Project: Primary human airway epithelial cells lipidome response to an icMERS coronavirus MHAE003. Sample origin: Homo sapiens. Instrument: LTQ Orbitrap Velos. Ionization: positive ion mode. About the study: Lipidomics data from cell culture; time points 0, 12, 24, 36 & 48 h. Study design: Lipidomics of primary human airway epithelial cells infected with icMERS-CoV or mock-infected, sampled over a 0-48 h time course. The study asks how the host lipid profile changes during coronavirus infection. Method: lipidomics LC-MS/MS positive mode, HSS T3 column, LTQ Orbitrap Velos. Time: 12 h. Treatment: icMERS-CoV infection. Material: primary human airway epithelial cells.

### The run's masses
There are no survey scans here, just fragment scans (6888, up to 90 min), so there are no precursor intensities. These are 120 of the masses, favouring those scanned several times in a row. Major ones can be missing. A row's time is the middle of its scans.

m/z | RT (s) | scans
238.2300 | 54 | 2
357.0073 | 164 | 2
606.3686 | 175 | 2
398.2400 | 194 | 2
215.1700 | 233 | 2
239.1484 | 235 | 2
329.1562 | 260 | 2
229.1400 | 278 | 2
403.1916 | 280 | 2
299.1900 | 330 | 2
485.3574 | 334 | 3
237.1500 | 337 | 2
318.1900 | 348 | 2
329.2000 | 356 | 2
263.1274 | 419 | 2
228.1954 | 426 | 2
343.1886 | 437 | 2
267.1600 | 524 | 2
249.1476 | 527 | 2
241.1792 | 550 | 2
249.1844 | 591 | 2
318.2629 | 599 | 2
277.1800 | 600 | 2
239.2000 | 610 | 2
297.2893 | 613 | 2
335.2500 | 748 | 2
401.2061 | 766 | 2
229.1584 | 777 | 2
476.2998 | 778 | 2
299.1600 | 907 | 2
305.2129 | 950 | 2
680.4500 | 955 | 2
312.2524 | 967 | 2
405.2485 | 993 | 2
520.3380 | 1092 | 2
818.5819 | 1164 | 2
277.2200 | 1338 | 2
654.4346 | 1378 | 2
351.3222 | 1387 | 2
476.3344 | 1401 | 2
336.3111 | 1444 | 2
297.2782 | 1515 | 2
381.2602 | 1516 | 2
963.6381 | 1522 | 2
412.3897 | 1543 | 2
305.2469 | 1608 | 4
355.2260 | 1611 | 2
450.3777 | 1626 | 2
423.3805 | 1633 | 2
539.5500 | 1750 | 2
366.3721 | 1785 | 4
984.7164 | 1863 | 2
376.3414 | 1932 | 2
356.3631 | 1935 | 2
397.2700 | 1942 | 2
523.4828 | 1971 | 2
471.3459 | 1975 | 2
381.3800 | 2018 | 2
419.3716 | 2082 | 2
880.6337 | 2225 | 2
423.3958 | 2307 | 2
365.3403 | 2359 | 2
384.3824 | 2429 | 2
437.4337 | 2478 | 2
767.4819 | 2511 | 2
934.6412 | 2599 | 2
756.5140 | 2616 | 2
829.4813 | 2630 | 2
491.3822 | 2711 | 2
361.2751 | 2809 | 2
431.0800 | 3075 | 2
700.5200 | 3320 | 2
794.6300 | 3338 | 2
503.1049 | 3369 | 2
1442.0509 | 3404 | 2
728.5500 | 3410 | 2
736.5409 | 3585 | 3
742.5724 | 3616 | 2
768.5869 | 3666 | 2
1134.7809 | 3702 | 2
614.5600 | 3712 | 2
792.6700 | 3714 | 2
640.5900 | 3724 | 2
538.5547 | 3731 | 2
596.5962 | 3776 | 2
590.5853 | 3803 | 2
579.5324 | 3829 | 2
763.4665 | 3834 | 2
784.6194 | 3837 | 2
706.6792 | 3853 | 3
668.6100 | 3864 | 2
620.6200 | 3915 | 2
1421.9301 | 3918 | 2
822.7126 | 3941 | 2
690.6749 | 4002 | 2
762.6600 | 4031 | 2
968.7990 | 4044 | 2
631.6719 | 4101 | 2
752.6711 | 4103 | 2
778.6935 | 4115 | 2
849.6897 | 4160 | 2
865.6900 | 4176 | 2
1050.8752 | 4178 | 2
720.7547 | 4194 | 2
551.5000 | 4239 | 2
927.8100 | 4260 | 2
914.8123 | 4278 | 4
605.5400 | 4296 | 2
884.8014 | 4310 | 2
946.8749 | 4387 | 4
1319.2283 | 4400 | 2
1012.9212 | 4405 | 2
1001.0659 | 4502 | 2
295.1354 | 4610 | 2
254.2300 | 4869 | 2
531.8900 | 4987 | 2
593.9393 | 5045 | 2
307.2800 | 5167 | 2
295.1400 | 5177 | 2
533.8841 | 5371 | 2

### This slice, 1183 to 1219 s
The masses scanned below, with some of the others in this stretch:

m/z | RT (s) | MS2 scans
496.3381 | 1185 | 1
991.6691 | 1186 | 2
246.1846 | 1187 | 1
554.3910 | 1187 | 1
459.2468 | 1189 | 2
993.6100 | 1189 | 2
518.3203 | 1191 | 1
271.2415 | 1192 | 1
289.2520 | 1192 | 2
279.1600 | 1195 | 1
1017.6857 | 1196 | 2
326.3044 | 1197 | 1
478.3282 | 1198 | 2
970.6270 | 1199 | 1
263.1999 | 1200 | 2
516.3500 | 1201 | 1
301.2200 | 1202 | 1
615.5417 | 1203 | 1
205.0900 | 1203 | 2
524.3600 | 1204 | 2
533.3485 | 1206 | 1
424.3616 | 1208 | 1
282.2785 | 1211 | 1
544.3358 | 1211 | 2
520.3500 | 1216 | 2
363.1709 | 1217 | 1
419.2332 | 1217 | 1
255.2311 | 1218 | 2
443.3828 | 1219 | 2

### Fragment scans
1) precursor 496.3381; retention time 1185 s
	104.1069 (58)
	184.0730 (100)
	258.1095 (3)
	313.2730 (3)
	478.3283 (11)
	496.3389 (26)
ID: Level 3: LPC 16:0 | C24H50NO7P | [M+H]+.

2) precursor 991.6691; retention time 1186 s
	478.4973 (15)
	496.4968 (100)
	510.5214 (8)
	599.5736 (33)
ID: Comes out with scan 1, and together they fit one molecule, C24H50NO7P, as [M+H]+ there and [2M+H]+ here. So this ion is probably C48H101N2O14P2+.

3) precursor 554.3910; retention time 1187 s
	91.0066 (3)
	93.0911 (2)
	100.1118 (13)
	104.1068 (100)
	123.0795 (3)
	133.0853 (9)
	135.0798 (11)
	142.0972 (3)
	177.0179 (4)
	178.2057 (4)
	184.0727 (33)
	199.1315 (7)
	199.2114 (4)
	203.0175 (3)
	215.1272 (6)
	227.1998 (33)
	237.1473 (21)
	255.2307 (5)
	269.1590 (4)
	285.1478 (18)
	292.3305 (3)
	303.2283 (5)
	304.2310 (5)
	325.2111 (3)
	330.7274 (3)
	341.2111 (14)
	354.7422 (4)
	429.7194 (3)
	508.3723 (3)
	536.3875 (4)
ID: Small ions: 104.1068 C5H14NO+, 100.1118 C6H14N+. Possible markers: 104.1068 (choline).

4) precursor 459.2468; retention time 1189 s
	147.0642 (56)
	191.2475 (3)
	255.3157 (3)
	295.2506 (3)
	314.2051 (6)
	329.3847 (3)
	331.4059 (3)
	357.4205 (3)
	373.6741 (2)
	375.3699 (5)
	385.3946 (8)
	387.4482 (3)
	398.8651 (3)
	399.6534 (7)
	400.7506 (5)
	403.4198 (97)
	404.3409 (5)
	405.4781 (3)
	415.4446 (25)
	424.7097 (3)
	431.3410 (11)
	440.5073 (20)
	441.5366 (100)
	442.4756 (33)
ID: Best ion formula, uncertain: C21H41NaO7P+. A better scan would help confirm this.

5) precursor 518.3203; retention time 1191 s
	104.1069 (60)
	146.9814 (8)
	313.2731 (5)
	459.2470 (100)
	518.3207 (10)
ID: Probably LPC 16:0, C24H50NO7P, as [M+Na]+. (p = 0.73)

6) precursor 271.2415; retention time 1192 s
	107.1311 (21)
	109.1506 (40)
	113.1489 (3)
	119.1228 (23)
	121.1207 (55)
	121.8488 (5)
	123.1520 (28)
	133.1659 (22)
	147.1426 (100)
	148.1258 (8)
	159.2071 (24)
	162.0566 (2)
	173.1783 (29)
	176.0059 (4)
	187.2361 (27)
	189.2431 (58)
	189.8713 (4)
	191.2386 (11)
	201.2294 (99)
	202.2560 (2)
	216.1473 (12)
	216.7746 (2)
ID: Best ion formula, uncertain: C20H31+. A better scan would help confirm this. Much of the strong signal is not assigned to this ion.

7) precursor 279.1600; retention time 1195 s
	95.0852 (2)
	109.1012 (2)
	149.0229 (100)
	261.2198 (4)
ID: [M+H]+ of C16H22O4; a weak lead is Dibutyl phthalate, CCCCOC(=O)c1ccccc1C(=O)OCCCC or something close to it. (p = 0.52) Likely class: Benzene and substituted derivatives.

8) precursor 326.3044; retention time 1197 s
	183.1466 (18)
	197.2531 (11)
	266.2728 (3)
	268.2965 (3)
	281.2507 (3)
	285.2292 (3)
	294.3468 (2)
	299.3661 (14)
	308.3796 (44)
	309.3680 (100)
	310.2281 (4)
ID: Ion formula C20H40NO2+; adduct and structure open. Much of the strong signal is not assigned to this ion.

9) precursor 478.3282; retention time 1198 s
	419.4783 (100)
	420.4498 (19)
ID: Best ion formula, uncertain: C24H49NO6P+. Much of the strong signal is not assigned to this ion.

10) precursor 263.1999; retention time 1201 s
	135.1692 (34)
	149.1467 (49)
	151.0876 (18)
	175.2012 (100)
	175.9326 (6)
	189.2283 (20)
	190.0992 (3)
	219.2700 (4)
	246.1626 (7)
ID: Ion formula C17H27O2+; adduct and structure open. A better scan would help confirm this. Much of the strong signal is not assigned to this ion.

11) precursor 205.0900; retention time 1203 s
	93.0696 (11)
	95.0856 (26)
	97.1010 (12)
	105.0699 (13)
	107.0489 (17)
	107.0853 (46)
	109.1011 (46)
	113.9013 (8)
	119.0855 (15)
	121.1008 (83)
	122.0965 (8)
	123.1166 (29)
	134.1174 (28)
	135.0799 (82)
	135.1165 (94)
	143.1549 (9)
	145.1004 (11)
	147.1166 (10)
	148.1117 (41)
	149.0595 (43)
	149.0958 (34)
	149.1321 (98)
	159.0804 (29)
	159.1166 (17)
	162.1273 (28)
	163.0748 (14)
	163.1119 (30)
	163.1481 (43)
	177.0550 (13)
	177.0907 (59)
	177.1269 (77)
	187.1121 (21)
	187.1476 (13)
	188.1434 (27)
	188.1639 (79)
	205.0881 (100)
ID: Small ions: 159.1166 C12H15+, 134.1174 C6H16NO2+, 123.1166 C9H15+, 109.1011 C8H13+, 95.0856 C7H11+.

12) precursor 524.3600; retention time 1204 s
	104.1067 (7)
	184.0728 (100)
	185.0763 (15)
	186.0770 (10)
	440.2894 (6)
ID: Best ion formula, uncertain: C26H53NO7P+. The selected precursor is its M+2 isotope peak. (p = 0.74)

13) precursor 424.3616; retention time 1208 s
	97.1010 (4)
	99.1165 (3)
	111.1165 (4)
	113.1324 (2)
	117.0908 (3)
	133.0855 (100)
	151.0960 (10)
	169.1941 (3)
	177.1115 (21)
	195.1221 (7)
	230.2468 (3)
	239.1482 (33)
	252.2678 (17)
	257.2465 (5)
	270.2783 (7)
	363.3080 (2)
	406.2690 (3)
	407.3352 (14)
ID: [M+NH4]+ of C22H46O6; probably Laureth-5, CCCCCCCCCCCCOCCOCCOCCOCCOCCO or a near isomer. (p = 0.77) Likely class: Organooxygen compounds.

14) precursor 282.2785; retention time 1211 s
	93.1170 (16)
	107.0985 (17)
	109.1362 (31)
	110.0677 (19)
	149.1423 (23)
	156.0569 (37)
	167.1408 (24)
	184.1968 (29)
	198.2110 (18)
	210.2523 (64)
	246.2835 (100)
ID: Best ion formula, uncertain: C18H36NO+. Much of the strong signal is not assigned to this ion.

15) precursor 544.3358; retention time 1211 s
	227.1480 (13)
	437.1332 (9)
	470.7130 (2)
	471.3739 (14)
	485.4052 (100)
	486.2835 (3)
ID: Ion formula C26H52NNaO7P+; adduct and structure open. A better scan would help confirm this. Much of the strong signal is not assigned to this ion.

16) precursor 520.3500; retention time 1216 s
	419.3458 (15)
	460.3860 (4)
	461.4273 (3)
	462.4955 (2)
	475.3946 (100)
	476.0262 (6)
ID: Best ion formula, uncertain: C30H51NO4P+. A better scan would help confirm this. Much of the strong signal is not assigned to this ion.

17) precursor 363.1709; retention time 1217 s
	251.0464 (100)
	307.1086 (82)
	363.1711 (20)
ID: Likely formula C20H27O4P ([M+H]+, ion C20H28O4P+). (p = 0.72).
Structure candidates for C20H27O4P [M+H]+, most likely first:
bis(4-tert-butylphenyl) hydrogen phosphate, CC(C)(C)c1ccc(OP(=O)(O)Oc2ccc(C(C)(C)C)cc2)cc1: 0.28
bis(2-tert-butylphenyl) hydrogen phosphate, CC(C)(C)c1ccccc1OP(=O)(O)Oc1ccccc1C(C)(C)C: 0.08
something else: 0.64

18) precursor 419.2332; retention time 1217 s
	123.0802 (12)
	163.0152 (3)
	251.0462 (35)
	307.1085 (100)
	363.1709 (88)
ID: [M+H]+ of C24H35O4P; a weak lead is CC(C)(C)c1ccc(OP(=O)(O)Oc2ccccc2C(C)(C)C)c(C(C)(C)C)c1 or something close to it. (p = 0.50). Likely class: Organic phosphoric acids and derivatives.
Structure candidates for C24H35O4P [M+H]+, most likely first:
CC(C)(C)c1ccc(OP(=O)(O)Oc2ccccc2C(C)(C)C)c(C(C)(C)C)c1: 0.11
CC(C)(C)c1ccc(OP(=O)(O)Oc2ccc(C(C)(C)C)cc2C(C)(C)C)cc1 (in silico): 0.05
something else: 0.84

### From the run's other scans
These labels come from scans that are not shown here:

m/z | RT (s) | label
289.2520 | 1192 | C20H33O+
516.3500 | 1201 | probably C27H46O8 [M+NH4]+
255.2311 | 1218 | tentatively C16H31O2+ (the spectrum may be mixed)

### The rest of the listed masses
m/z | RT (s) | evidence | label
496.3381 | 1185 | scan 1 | LPC 16:0, C24H50NO7P [M+H]+
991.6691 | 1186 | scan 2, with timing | probably [2M+H]+ of the molecule that gives 496.3381 (LPC 16:0)
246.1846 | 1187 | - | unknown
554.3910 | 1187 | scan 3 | unknown
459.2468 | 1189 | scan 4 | tentatively C21H41NaO7P+
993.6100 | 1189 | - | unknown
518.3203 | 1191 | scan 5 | likely LPC 16:0, C24H50NO7P [M+Na]+
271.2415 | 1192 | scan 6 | tentatively C20H31+ (the spectrum may be mixed)
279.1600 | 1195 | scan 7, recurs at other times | tentatively Dibutyl phthalate or an isomer, C16H22O4 [M+H]+, usually a lab contaminant (perhaps background, or a peak's tail)
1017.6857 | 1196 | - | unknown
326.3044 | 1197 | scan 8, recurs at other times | probably C20H40NO2+ (the spectrum may be mixed) (perhaps background, or a peak's tail)
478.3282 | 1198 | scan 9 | tentatively C24H49NO6P+ (the spectrum may be mixed)
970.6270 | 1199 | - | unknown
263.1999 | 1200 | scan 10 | probably C17H27O2+ (the spectrum may be mixed)
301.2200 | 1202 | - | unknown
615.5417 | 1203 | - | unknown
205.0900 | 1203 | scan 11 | unknown
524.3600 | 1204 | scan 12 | perhaps an isotope peak of C26H53NO7P+
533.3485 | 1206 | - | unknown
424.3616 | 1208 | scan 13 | likely Laureth-5 or an isomer, C22H46O6 [M+NH4]+, usually a lab contaminant
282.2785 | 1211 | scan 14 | tentatively C18H36NO+ (the spectrum may be mixed)
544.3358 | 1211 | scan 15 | probably C26H52NNaO7P+ (the spectrum may be mixed)
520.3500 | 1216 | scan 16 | tentatively C30H51NO4P+ (the spectrum may be mixed)
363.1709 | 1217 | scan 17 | probably C20H27O4P [M+H]+
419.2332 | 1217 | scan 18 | tentatively CC(C)(C)c1ccc(OP(=O)(O)Oc2ccccc2C(C)(C)C)c(C(C)(C)C)c1 or an isomer, C24H35O4P [M+H]+, usually a lab contaminant
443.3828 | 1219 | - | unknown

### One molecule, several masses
- At 1185 s, 2 masses probably come from one molecule, LPC 16:0 (C24H50NO7P): 496.3381 [M+H]+ and 991.6691 [2M+H]+.